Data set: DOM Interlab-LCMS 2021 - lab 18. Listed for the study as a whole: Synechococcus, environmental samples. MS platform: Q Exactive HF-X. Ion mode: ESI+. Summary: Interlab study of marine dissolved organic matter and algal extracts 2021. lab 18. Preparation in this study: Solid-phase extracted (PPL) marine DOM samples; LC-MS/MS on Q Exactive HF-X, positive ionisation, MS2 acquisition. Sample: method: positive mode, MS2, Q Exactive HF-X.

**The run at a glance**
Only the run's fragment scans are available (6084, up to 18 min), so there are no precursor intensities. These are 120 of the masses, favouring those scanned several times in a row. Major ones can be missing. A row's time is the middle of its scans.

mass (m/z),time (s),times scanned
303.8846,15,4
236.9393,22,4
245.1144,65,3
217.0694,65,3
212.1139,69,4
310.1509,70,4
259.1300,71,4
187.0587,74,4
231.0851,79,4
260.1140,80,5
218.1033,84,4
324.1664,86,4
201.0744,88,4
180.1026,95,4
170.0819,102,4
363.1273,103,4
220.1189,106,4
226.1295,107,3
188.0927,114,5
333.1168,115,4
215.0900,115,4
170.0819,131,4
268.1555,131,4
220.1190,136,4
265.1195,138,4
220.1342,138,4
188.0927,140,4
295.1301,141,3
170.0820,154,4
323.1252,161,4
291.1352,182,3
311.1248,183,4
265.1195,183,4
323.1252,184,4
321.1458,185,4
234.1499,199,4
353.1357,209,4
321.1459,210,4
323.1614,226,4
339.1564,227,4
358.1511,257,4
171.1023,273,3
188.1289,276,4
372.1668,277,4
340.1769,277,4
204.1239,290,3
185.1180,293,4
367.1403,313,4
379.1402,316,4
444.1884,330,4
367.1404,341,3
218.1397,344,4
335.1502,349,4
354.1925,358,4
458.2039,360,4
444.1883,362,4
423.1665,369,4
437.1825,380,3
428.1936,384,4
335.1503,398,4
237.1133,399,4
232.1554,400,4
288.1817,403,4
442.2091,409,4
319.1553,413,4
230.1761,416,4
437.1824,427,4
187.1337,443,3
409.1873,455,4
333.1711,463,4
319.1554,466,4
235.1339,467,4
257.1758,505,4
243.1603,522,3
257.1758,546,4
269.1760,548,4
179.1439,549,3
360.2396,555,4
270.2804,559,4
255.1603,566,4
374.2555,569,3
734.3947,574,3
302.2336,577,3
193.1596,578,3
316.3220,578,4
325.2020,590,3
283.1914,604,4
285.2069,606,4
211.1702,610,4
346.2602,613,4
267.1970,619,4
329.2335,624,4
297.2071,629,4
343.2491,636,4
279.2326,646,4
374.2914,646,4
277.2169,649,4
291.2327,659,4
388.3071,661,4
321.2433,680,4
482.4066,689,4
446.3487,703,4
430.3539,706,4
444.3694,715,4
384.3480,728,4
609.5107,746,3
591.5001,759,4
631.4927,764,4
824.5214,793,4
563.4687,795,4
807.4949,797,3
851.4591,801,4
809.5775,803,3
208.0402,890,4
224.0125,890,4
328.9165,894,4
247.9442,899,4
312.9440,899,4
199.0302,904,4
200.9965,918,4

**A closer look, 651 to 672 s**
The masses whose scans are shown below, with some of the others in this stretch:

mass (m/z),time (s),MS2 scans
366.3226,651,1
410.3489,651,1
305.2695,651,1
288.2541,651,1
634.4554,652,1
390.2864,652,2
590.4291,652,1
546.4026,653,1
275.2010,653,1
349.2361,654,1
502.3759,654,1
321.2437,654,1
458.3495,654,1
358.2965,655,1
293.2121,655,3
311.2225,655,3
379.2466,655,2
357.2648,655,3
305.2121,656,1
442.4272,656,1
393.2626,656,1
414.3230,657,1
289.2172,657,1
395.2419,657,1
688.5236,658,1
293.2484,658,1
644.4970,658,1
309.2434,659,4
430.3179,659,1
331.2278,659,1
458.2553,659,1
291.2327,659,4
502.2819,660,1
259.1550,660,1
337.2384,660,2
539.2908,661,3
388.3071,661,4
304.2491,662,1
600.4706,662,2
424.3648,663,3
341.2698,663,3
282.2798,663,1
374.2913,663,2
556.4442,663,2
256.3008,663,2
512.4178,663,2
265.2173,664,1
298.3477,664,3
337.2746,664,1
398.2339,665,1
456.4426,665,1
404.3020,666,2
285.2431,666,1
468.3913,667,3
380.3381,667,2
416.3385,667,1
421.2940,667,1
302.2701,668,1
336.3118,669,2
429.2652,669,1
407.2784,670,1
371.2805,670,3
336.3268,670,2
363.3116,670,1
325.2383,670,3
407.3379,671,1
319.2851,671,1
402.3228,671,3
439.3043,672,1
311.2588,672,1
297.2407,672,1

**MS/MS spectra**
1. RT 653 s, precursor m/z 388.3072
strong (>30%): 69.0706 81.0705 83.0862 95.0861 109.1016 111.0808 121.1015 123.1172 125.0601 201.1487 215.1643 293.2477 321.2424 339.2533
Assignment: Ion C21H42NO5+, likely [M+NH4]+ of C21H38O5; structure open. Class: Fatty Acyls.
Annotated peaks:
- 69.0706 = C5H9+
- 81.0705 = C6H9+
- 83.0862 = C6H11+
- 95.0861 = C7H11+
- 109.1016 = C8H13+
- 111.0808 = C7H11O+
- 121.1015 = C9H13+
- 123.1172 = C9H15+
- 125.0601 = C7H9O2+
- 201.1487 = C11H21O3+
- 215.1643 = C12H23O3+
- 293.2477 = C19H33O2+
- 321.2424 = C20H33O3+
- 339.2533 = C20H35O4+

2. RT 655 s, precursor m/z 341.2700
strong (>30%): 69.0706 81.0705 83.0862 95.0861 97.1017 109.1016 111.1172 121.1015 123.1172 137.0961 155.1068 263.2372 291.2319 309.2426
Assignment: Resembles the [M+H-H2O]+ spectrum of FA 18:1;O methyl ester (m/z 295.2632); the precursor differs by +CH2O2. (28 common, 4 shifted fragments) That gives C20H37O4+. The formula is firmer than the structure.
Annotated peaks:
- 69.0706 = C5H9+
- 81.0705 = C6H9+
- 83.0862 = C6H11+
- 95.0861 = C7H11+
- 97.1017 = C7H13+
- 109.1016 = C8H13+
- 111.1172 = C8H15+
- 121.1015 = C9H13+
- 123.1172 = C9H15+
- 137.0961 = C9H13O+
- 155.1068 = C9H15O2+
- 263.2372 = C18H31O+ (loss of C2H6O3)
- 291.2319 = C19H31O2+
- 309.2426 = C19H33O3+ (loss of CH4O)

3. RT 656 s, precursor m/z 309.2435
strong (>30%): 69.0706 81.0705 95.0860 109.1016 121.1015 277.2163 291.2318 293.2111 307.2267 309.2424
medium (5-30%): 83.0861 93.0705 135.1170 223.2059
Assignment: Ion formula C19H33O3+; adduct and structure open.
Annotated peaks:
- 69.0706 = C5H9+
- 81.0705 = C6H9+
- 83.0861 = C6H11+
- 93.0705 = C7H9+
- 95.0860 = C7H11+
- 109.1016 = C8H13+
- 121.1015 = C9H13+
- 135.1170 = C10H15+
- 223.2059 = C15H27O+ (loss of C4H6O2)
- 277.2163 = C18H29O2+ (loss of CH4O)
- 291.2318 = C19H31O2+ (loss of H2O)
- 293.2111 = C18H29O3+ (loss of CH4)
- 309.2424 = C19H33O3+ (precursor)

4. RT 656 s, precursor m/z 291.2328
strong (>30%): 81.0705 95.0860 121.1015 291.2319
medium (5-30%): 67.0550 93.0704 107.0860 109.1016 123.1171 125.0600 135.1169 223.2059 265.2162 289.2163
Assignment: Ion formula C19H31O2+; adduct and structure open.
Annotated peaks:
- 67.0550 = C5H7+
- 81.0705 = C6H9+
- 93.0704 = C7H9+
- 95.0860 = C7H11+
- 107.0860 = C8H11+
- 109.1016 = C8H13+
- 121.1015 = C9H13+
- 123.1171 = C9H15+
- 125.0600 = C7H9O2+
- 135.1169 = C10H15+
- 223.2059 = C15H27O+ (loss of C4H4O)
- 265.2162 = C17H29O2+ (loss of C2H2)
- 291.2319 = C19H31O2+ (precursor)

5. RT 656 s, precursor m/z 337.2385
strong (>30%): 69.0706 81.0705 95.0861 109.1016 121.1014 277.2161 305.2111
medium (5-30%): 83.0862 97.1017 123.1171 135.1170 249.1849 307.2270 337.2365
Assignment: Ion formula C20H33O4+; adduct and structure open.
Annotated peaks:
- 69.0706 = C5H9+
- 81.0705 = C6H9+
- 83.0862 = C6H11+
- 95.0861 = C7H11+
- 97.1017 = C7H13+
- 109.1016 = C8H13+
- 121.1014 = C9H13+
- 123.1171 = C9H15+
- 135.1170 = C10H15+
- 249.1849 = C16H25O2+ (loss of C4H8O2)
- 277.2161 = C18H29O2+ (loss of C2H4O2)
- 305.2111 = C19H29O3+ (loss of CH4O)
- 307.2270 = C19H31O3+ (loss of CH2O)
- 337.2365 = C20H33O4+ (precursor)

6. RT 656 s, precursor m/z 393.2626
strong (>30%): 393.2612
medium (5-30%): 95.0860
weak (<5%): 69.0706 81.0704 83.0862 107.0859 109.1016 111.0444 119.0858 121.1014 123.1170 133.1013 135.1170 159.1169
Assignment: Elutes with scan 1, and together they fit one molecule, C21H38O5, as [M+NH4]+ there and [M+Na]+ here. So this ion is probably C21H38NaO5+.
Annotated peaks:
- 69.0706 = C5H9+
- 81.0704 = C6H9+
- 83.0862 = C6H11+
- 95.0860 = C7H11+
- 107.0859 = C8H11+
- 109.1016 = C8H13+
- 111.0444 = C6H7O2+
- 119.0858 = C9H11+
- 121.1014 = C9H13+
- 123.1170 = C9H15+
- 133.1013 = C10H13+
- 135.1170 = C10H15+
- 159.1169 = C12H15+
- 393.2612 = C21H38NaO5+ (precursor)

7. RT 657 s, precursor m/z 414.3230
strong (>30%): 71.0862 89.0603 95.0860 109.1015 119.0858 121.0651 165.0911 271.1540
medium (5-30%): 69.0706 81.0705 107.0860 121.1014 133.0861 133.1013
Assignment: Ion formula C23H44NO5+; adduct and structure open.
Annotated peaks:
- 69.0706 = C5H9+
- 71.0862 = C5H11+
- 81.0705 = C6H9+
- 95.0860 = C7H11+
- 107.0860 = C8H11+
- 109.1015 = C8H13+
- 119.0858 = C9H11+
- 121.0651 = C8H9O+
- 121.1014 = C9H13+
- 133.1013 = C10H13+
- 165.0911 = C10H13O2+
- 271.1540 = C14H23O5+

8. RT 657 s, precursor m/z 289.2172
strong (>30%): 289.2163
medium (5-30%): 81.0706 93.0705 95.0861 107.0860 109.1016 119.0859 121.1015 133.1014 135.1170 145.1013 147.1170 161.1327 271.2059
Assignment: Ion formula C19H29O2+; adduct and structure open.
Annotated peaks:
- 81.0706 = C6H9+
- 93.0705 = C7H9+
- 95.0861 = C7H11+
- 107.0860 = C8H11+
- 109.1016 = C8H13+
- 119.0859 = C9H11+
- 121.1015 = C9H13+
- 133.1014 = C10H13+
- 135.1170 = C10H15+
- 145.1013 = C11H13+
- 147.1170 = C11H15+
- 161.1327 = C12H17+
- 271.2059 = C19H27O+ (loss of H2O)
- 289.2163 = C19H29O2+ (precursor)

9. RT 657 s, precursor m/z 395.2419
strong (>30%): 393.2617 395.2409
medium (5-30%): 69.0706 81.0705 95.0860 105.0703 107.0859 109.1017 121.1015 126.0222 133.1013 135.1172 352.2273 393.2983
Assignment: Ion formula probably C20H36NaO6+. This ion alone may not settle the call.

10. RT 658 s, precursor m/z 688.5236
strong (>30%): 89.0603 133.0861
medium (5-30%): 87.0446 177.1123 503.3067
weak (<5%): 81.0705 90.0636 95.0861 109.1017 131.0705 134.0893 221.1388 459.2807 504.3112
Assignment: Ion C34H74NO12+, likely [M+NH4]+ of C34H70O12; structure open. Class: Organooxygen compounds.
Chance of each structure for C34H70O12 [M+NH4]+:
- 0.36 CCCCCCCCCCCCOCCOCCOCCOCCOCCOCCOCCOCCOCCOCCOCCO
- 0.04 CCCCCCCCCCC(C)OCCOCCOCCOCCOCCOCCOCCOCCOCCOCCOCCO (in silico)
- 0.60 other
Annotated peaks:
- 87.0446 = C4H7O2+
- 89.0603 = C4H9O2+
- 133.0861 = C6H13O3+
- 177.1123 = C8H17O4+
- 221.1388 = C10H21O5+
- 503.3067 = C22H47O12+

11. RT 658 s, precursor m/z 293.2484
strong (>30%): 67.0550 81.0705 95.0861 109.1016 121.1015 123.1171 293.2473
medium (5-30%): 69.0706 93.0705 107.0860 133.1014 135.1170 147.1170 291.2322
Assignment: Ion formula C19H33O2+; adduct and structure open. Class: Fatty Acyls.
Annotated peaks:
- 67.0550 = C5H7+
- 69.0706 = C5H9+
- 81.0705 = C6H9+
- 93.0705 = C7H9+
- 95.0861 = C7H11+
- 107.0860 = C8H11+
- 109.1016 = C8H13+
- 121.1015 = C9H13+
- 123.1171 = C9H15+
- 133.1014 = C10H13+
- 135.1170 = C10H15+
- 147.1170 = C11H15+
- 293.2473 = C19H33O2+ (precursor)

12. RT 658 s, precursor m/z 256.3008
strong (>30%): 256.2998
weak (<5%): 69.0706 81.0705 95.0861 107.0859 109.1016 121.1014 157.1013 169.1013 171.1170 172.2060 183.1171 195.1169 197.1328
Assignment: Ion formula probably C17H38N+.

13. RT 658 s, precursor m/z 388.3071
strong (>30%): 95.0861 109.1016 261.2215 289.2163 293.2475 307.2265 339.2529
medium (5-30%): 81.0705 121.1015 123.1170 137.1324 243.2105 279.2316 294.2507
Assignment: Ion C21H42NO5+, likely [M+NH4]+ of C21H38O5; structure open.
Annotated peaks:
- 81.0705 = C6H9+
- 95.0861 = C7H11+
- 109.1016 = C8H13+
- 121.1015 = C9H13+
- 123.1170 = C9H15+
- 137.1324 = C10H17+
- 243.2105 = C18H27+
- 261.2215 = C18H29O+
- 279.2316 = C18H31O2+
- 289.2163 = C19H29O2+
- 293.2475 = C19H33O2+
- 307.2265 = C19H31O3+
- 339.2529 = C20H35O4+

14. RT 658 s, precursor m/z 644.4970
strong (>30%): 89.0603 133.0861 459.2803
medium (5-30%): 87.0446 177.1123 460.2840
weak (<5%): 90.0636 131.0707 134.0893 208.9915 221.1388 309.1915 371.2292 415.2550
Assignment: Ion C32H70NO11+, likely [M+NH4]+ of C32H66O11; structure open. Class: Organooxygen compounds.
Chance of each structure for C32H66O11 [M+NH4]+:
- 0.37 CCCCCCCCCCCCOCCOCCOCCOCCOCCOCCOCCOCCOCCOCCO
- 0.06 CC(C)CC(C)CC(CC(C)C)OCCOCCOCCOCCOCCOCCOCCOCCOCCOCCO
- 0.04 CCCCCCCCCCC(C)OCCOCCOCCOCCOCCOCCOCCOCCOCCOCCO (in silico)
- 0.53 other
Annotated peaks:
- 87.0446 = C4H7O2+
- 89.0603 = C4H9O2+
- 133.0861 = C6H13O3+
- 177.1123 = C8H17O4+
- 221.1388 = C10H21O5+
- 459.2803 = C20H43O11+

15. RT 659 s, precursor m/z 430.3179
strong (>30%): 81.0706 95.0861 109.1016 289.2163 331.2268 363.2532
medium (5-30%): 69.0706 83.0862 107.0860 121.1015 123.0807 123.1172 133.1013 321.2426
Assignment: Ion C23H44NO6+, likely [M+NH4]+ of C23H40O6; structure open.
Annotated peaks:
- 69.0706 = C5H9+
- 81.0706 = C6H9+
- 83.0862 = C6H11+
- 95.0861 = C7H11+
- 107.0860 = C8H11+
- 109.1016 = C8H13+
- 121.1015 = C9H13+
- 123.0807 = C8H11O+
- 123.1172 = C9H15+
- 133.1013 = C10H13+
- 321.2426 = C20H33O3+
- 331.2268 = C21H31O3+
- 363.2532 = C22H35O4+

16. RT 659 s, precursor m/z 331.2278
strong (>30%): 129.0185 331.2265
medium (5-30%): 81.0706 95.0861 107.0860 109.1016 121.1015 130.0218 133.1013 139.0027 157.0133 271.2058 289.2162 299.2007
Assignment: Ion formula C21H31O3+; adduct and structure open.
Annotated peaks:
- 81.0706 = C6H9+
- 95.0861 = C7H11+
- 107.0860 = C8H11+
- 109.1016 = C8H13+
- 121.1015 = C9H13+
- 133.1013 = C10H13+
- 271.2058 = C19H27O+ (loss of C2H4O2)
- 289.2162 = C19H29O2+ (loss of C2H2O)
- 299.2007 = C20H27O2+ (loss of CH4O)
- 331.2265 = C21H31O3+ (precursor)

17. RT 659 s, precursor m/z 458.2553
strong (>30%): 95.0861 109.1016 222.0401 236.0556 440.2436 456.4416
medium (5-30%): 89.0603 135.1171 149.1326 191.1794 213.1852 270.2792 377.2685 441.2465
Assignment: Ion formula C26H36NO6+; adduct and structure open.
Annotated peaks:
- 95.0861 = C7H11+
- 109.1016 = C8H13+
- 135.1171 = C10H15+
- 149.1326 = C11H17+
- 191.1794 = C14H23+
- 213.1852 = C13H25O2+
- 222.0401 = C10H8NO5+
- 236.0556 = C11H10NO5+
- 440.2436 = C26H34NO5+ (loss of H2O)

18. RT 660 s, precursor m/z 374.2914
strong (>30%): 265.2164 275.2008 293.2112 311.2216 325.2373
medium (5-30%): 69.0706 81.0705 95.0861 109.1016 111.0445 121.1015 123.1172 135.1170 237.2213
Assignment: Ion C20H40NO5+, likely [M+NH4]+ of C20H36O5; structure open.
Annotated peaks:
- 69.0706 = C5H9+
- 81.0705 = C6H9+
- 95.0861 = C7H11+
- 109.1016 = C8H13+
- 111.0445 = C6H7O2+
- 121.1015 = C9H13+
- 123.1172 = C9H15+
- 135.1170 = C10H15+
- 237.2213 = C16H29O+
- 265.2164 = C17H29O2+
- 275.2008 = C18H27O2+
- 293.2112 = C18H29O3+
- 311.2216 = C18H31O4+
- 325.2373 = C19H33O4+

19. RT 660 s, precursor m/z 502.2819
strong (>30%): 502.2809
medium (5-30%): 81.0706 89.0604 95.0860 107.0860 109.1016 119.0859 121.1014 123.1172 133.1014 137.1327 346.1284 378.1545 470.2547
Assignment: Ion formula C28H40NO7+; adduct and structure open.
Annotated peaks:
- 81.0706 = C6H9+
- 95.0860 = C7H11+
- 107.0860 = C8H11+
- 109.1016 = C8H13+
- 119.0859 = C9H11+
- 121.1014 = C9H13+
- 123.1172 = C9H15+
- 133.1014 = C10H13+
- 137.1327 = C10H17+
- 346.1284 = C18H20NO6+
- 378.1545 = C19H24NO7+
- 470.2547 = C27H36NO6+ (loss of CH4O)
- 502.2809 = C28H40NO7+ (precursor)

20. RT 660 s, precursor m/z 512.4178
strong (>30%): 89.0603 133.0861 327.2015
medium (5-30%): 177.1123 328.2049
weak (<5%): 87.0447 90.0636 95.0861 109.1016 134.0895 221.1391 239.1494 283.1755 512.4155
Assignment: Ion C26H58NO8+, likely [M+NH4]+ of C26H54O8; structure open. Class: Organooxygen compounds.
Annotated peaks:
- 89.0603 = C4H9O2+
- 133.0861 = C6H13O3+
- 177.1123 = C8H17O4+
- 221.1391 = C10H21O5+
- 239.1494 = C10H23O6+
- 283.1755 = C12H27O7+
- 327.2015 = C14H31O8+
- 512.4155 = C26H58NO8+ (precursor)

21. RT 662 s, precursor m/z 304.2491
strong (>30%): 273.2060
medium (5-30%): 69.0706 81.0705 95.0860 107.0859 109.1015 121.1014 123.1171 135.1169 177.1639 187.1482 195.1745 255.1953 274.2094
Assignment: Ion C16H34NO4+, likely [M+NH4]+ of C16H30O4; structure open.
Annotated peaks:
- 69.0706 = C5H9+
- 81.0705 = C6H9+
- 95.0860 = C7H11+
- 107.0859 = C8H11+
- 109.1015 = C8H13+
- 121.1014 = C9H13+
- 123.1171 = C9H15+
- 135.1169 = C10H15+
- 177.1639 = C13H21+
- 187.1482 = C14H19+
- 195.1745 = C13H23O+
- 255.1953 = C15H27O3+
- 273.2060 = C15H29O4+ (loss of CH5N)

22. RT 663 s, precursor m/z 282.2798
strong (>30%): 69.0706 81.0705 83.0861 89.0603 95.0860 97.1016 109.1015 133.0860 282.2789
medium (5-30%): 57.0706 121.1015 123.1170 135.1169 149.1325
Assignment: Ion formula C18H36NO+; adduct and structure open. Class: Fatty Acyls. May be an in-source fragment.
Annotated peaks:
- 57.0706 = C4H9+
- 69.0706 = C5H9+
- 81.0705 = C6H9+
- 83.0861 = C6H11+
- 95.0860 = C7H11+
- 97.1016 = C7H13+
- 109.1015 = C8H13+
- 121.1015 = C9H13+
- 123.1170 = C9H15+
- 135.1169 = C10H15+
- 149.1325 = C11H17+
- 282.2789 = C18H36NO+ (precursor)

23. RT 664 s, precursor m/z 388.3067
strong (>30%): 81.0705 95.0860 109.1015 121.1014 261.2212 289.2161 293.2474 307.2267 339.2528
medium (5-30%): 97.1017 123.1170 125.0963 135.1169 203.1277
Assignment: Ion C21H42NO5+, likely [M+NH4]+ of C21H38O5; structure open. A better scan would help confirm this.
Annotated peaks:
- 81.0705 = C6H9+
- 95.0860 = C7H11+
- 97.1017 = C7H13+
- 109.1015 = C8H13+
- 121.1014 = C9H13+
- 123.1170 = C9H15+
- 125.0963 = C8H13O+
- 135.1169 = C10H15+
- 203.1277 = C10H19O4+
- 261.2212 = C18H29O+
- 289.2161 = C19H29O2+
- 293.2474 = C19H33O2+
- 307.2267 = C19H31O3+
- 339.2528 = C20H35O4+

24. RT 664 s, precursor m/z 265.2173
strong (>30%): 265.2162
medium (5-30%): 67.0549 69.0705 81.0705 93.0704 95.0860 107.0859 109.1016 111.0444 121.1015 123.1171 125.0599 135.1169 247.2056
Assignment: Ion formula C17H29O2+; adduct and structure open.
Annotated peaks:
- 67.0549 = C5H7+
- 69.0705 = C5H9+
- 81.0705 = C6H9+
- 93.0704 = C7H9+
- 95.0860 = C7H11+
- 107.0859 = C8H11+
- 109.1016 = C8H13+
- 111.0444 = C6H7O2+
- 121.1015 = C9H13+
- 123.1171 = C9H15+
- 125.0599 = C7H9O2+
- 135.1169 = C10H15+
- 247.2056 = C17H27O+ (loss of H2O)
- 265.2162 = C17H29O2+ (precursor)

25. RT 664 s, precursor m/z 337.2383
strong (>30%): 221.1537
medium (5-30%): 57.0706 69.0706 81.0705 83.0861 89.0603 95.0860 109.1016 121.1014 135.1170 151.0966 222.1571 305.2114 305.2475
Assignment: Ion C20H33O4+, likely [M+H]+ of C20H32O4; structure open.
Annotated peaks:
- 57.0706 = C4H9+
- 69.0706 = C5H9+
- 81.0705 = C6H9+
- 83.0861 = C6H11+
- 95.0860 = C7H11+
- 109.1016 = C8H13+
- 121.1014 = C9H13+
- 135.1170 = C10H15+
- 151.0966 = C6H15O4+
- 221.1537 = C14H21O2+
- 305.2114 = C19H29O3+ (loss of CH4O)

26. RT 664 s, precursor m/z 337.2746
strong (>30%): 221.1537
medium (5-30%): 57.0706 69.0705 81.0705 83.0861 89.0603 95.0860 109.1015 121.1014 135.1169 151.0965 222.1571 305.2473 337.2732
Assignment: Ion formula C21H37O3+; adduct and structure open.
Annotated peaks:
- 57.0706 = C4H9+
- 69.0705 = C5H9+
- 81.0705 = C6H9+
- 83.0861 = C6H11+
- 95.0860 = C7H11+
- 109.1015 = C8H13+
- 121.1014 = C9H13+
- 135.1169 = C10H15+
- 221.1537 = C14H21O2+
- 305.2473 = C20H33O2+ (loss of CH4O)
- 337.2732 = C21H37O3+ (precursor)

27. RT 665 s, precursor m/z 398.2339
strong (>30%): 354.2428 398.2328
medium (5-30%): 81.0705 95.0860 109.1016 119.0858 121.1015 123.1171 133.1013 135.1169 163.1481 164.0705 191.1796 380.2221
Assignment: Ion formula C24H32NO4+; adduct and structure open.
Annotated peaks:
- 81.0705 = C6H9+
- 95.0860 = C7H11+
- 109.1016 = C8H13+
- 119.0858 = C9H11+
- 121.1015 = C9H13+
- 123.1171 = C9H15+
- 133.1013 = C10H13+
- 135.1169 = C10H15+
- 163.1481 = C12H19+
- 164.0705 = C9H10NO2+
- 191.1796 = C14H23+
- 354.2428 = C23H32NO2+ (loss of CO2)
- 380.2221 = C24H30NO3+ (loss of H2O)
- 398.2328 = C24H32NO4+ (precursor)

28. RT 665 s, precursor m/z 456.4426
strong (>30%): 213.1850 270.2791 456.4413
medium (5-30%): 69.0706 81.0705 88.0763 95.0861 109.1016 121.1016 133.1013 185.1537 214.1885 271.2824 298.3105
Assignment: Ion formula probably C28H58NO3+.
Annotated peaks:
- 69.0706 = C5H9+
- 81.0705 = C6H9+
- 95.0861 = C7H11+
- 109.1016 = C8H13+
- 121.1016 = C9H13+
- 133.1013 = C10H13+
- 185.1537 = C11H21O2+
- 213.1850 = C13H25O2+
- 270.2791 = C17H36NO+
- 298.3105 = C19H40NO+
- 456.4413 = C28H58NO3+ (precursor)

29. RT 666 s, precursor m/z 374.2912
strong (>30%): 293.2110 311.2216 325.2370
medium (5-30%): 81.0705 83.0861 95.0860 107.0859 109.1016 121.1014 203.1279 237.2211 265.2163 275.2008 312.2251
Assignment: Ion C20H40NO5+, likely [M+NH4]+ of C20H36O5; structure open.
Annotated peaks:
- 81.0705 = C6H9+
- 83.0861 = C6H11+
- 95.0860 = C7H11+
- 107.0859 = C8H11+
- 109.1016 = C8H13+
- 121.1014 = C9H13+
- 203.1279 = C10H19O4+
- 237.2211 = C16H29O+
- 265.2163 = C17H29O2+
- 275.2008 = C18H27O2+
- 293.2110 = C18H29O3+
- 311.2216 = C18H31O4+
- 325.2370 = C19H33O4+

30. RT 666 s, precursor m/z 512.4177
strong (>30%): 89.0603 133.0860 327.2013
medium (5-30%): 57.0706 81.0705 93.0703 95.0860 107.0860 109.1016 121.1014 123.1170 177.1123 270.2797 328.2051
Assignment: Ion C26H58NO8+, likely [M+NH4]+ of C26H54O8; structure open. Class: Organooxygen compounds.
Annotated peaks:
- 57.0706 = C4H9+
- 81.0705 = C6H9+
- 89.0603 = C4H9O2+
- 93.0703 = C7H9+
- 95.0860 = C7H11+
- 107.0860 = C8H11+
- 109.1016 = C8H13+
- 121.1014 = C9H13+
- 123.1170 = C9H15+
- 133.0860 = C6H13O3+
- 177.1123 = C8H17O4+
- 270.2797 = C17H36NO+
- 327.2013 = C14H31O8+

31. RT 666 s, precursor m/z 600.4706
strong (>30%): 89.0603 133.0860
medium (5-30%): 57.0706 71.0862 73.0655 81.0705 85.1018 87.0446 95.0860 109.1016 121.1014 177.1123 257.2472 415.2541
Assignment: Formula C30H62O10, ion [M+NH4]+. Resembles Polidocanol (CCCCCCCCCCCCOCCOCCOCCOCCOCCOCCOCCOCCOCCO) but not peak for peak; possibly an isomer. Chain isomers are possible. Belongs to Organooxygen compounds.
Annotated peaks:
- 57.0706 = C4H9+
- 71.0862 = C5H11+
- 73.0655 = C4H9O+
- 85.1018 = C6H13+
- 89.0603 = C4H9O2+
- 133.0860 = C6H13O3+
- 177.1123 = C8H17O4+
- 257.2472 = C16H33O2+

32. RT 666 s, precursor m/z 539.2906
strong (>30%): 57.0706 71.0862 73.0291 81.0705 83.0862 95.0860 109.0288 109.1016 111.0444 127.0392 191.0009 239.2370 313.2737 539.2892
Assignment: Ion formula probably C25H47O10S+.
Annotated peaks:
- 57.0706 = C4H9+
- 71.0862 = C5H11+
- 73.0291 = C3H5O2+
- 81.0705 = C6H9+
- 83.0862 = C6H11+
- 95.0860 = C7H11+
- 109.0288 = C6H5O2+
- 109.1016 = C8H13+
- 111.0444 = C6H7O2+
- 127.0392 = C6H7O3+
- 191.0009 = C6H7O5S+
- 239.2370 = C16H31O+
- 313.2737 = C19H37O3+
- 539.2892 = C25H47O10S+ (precursor)

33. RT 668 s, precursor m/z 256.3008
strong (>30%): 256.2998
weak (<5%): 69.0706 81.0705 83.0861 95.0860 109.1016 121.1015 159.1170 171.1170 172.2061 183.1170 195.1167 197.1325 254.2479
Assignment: Ion formula probably C17H38N+.

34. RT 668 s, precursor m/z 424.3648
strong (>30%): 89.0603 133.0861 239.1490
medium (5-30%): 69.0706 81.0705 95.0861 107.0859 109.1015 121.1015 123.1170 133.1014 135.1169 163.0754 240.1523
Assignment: [M+NH4]+ of C22H46O6; probably Laureth-5, CCCCCCCCCCCCOCCOCCOCCOCCOCCO or a near isomer. Class: Organooxygen compounds.
Chance of each structure for C22H46O6 [M+NH4]+:
- 0.18 Laureth-5, CCCCCCCCCCCCOCCOCCOCCOCCOCCO
- 0.08 CCCCCCCCCCC(C)OCCOCCOCCOCCOCCO
- 0.05 CCCCCCCCCC(CC)OCCOCCOCCOCCOCCO
- 0.69 other
Annotated peaks:
- 69.0706 = C5H9+
- 81.0705 = C6H9+
- 95.0861 = C7H11+
- 107.0859 = C8H11+
- 109.1015 = C8H13+
- 121.1015 = C9H13+
- 123.1170 = C9H15+
- 133.1014 = C10H13+
- 135.1169 = C10H15+
- 239.1490 = C10H23O6+

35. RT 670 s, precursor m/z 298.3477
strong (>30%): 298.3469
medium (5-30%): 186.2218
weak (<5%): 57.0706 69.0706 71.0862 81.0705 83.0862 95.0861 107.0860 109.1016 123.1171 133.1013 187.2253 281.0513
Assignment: Ion formula probably C20H44N+. A better scan would help confirm this.
Annotated peaks:
- 57.0706 = C4H9+
- 69.0706 = C5H9+
- 71.0862 = C5H11+
- 83.0862 = C6H11+
- 186.2218 = C12H28N+
- 298.3469 = C20H44N+ (precursor)

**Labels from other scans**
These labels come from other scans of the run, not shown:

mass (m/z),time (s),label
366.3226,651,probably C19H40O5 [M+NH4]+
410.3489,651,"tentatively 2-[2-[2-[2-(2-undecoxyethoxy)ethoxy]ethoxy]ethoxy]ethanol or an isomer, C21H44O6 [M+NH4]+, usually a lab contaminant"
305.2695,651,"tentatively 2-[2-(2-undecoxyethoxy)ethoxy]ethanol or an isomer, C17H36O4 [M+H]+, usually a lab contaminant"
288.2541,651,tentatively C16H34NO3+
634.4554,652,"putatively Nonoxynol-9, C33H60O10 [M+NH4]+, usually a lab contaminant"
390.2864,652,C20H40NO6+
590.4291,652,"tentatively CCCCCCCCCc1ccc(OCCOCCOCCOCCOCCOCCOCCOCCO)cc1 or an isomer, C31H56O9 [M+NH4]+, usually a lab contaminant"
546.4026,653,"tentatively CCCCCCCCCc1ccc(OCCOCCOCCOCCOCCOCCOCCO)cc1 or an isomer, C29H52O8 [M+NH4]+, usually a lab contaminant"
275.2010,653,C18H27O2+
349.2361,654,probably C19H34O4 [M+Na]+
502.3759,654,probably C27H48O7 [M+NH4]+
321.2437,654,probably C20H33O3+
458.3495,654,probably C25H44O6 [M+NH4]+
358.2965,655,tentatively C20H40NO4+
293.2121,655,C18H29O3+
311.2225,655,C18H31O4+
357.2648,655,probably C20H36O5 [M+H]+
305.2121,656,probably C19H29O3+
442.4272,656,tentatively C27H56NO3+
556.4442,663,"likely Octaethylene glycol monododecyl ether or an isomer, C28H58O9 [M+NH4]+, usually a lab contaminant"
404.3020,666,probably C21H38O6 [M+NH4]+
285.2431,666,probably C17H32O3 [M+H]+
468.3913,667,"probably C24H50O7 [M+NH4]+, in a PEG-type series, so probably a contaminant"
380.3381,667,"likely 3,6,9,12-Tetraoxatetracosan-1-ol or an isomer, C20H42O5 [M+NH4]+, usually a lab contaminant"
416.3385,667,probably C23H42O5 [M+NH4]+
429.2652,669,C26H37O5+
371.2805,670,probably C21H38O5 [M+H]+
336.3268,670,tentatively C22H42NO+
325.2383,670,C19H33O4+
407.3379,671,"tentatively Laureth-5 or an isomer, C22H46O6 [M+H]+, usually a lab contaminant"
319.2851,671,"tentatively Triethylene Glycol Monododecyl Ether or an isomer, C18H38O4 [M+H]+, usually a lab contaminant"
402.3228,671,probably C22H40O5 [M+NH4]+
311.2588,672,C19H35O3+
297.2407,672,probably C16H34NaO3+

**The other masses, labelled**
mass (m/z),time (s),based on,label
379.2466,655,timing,probably [M+Na]+ of the molecule that gives 357.2648 (C20H36O5)
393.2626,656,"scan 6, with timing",probably [M+Na]+ of the molecule that gives 388.3071 (C21H38O5)
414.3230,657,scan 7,C23H44NO5+
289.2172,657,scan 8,C19H29O2+
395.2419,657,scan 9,tentatively C20H36NaO6+
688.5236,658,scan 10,probably C34H70O12 [M+NH4]+
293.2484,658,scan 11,C19H33O2+
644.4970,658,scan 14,"probably C32H66O11 [M+NH4]+, in a PEG-type series, so probably a contaminant"
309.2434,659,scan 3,C19H33O3+
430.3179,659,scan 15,probably C23H40O6 [M+NH4]+
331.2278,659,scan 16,C21H31O3+
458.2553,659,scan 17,C26H36NO6+
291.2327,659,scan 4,C19H31O2+
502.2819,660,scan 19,C28H40NO7+
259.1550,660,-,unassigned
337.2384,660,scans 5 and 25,probably C20H32O4 [M+H]+
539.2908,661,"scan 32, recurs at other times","tentatively C25H47O10S+ (perhaps background, or a peak's tail)"
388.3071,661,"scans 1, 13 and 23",probably C21H38O5 [M+NH4]+
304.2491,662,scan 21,probably C16H30O4 [M+NH4]+
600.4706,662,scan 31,"tentatively Polidocanol or an isomer, C30H62O10 [M+NH4]+, usually a lab contaminant"
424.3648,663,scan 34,"likely Laureth-5 or an isomer, C22H46O6 [M+NH4]+, usually a lab contaminant"
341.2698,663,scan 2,C20H37O4+
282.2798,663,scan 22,C18H36NO+
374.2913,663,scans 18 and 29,probably C20H36O5 [M+NH4]+
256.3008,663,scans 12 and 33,tentatively C17H38N+
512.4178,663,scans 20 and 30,"probably C26H54O8 [M+NH4]+, in a PEG-type series, so probably a contaminant"
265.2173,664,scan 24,C17H29O2+
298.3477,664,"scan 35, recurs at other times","tentatively C20H44N+ (perhaps background, or a peak's tail)"
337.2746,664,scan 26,C21H37O3+
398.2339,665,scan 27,C24H32NO4+
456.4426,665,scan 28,tentatively C28H58NO3+
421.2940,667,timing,probably [M+Na]+ of the molecule that gives 416.3385 (C23H42O5)
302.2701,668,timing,probably [M+NH4]+ of the molecule that gives 285.2431 (C17H32O3)
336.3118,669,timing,"probably [M+NH4]+ of the molecule that gives 319.2851 (tentatively Triethylene Glycol Monododecyl Ether or an isomer), usually a lab contaminant"
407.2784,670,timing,probably [M+Na]+ of the molecule that gives 402.3228 (C22H40O5)
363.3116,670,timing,"probably [M+H]+ of the molecule that gives 380.3381 (likely 3,6,9,12-Tetraoxatetracosan-1-ol or an isomer), usually a lab contaminant"
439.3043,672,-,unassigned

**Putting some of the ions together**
- At 655 s, 2 masses probably come from one molecule, C20H36O5: 357.2648 [M+H]+ and 379.2466 [M+Na]+.
- At 661 s, 2 masses probably come from one molecule, C21H38O5: 388.3071 [M+NH4]+ and 393.2626 [M+Na]+.
- At 666 s, 2 masses probably come from one molecule, C17H32O3: 285.2431 [M+H]+ and 302.2701 [M+NH4]+.
- At 667 s, 2 masses probably come from one molecule, likely 3,6,9,12-Tetraoxatetracosan-1-ol or an isomer (C20H42O5), usually a lab contaminant: 380.3381 [M+NH4]+ and 363.3116 [M+H]+.
- At 667 s, 2 masses probably come from one molecule, C23H42O5: 416.3385 [M+NH4]+ and 421.2940 [M+Na]+.
- At 671 s, 2 masses probably come from one molecule, tentatively Triethylene Glycol Monododecyl Ether or an isomer (C18H38O4), usually a lab contaminant: 319.2851 [M+H]+ and 336.3118 [M+NH4]+.
- At 671 s, 2 masses probably come from one molecule, C22H40O5: 402.3228 [M+NH4]+ and 407.2784 [M+Na]+.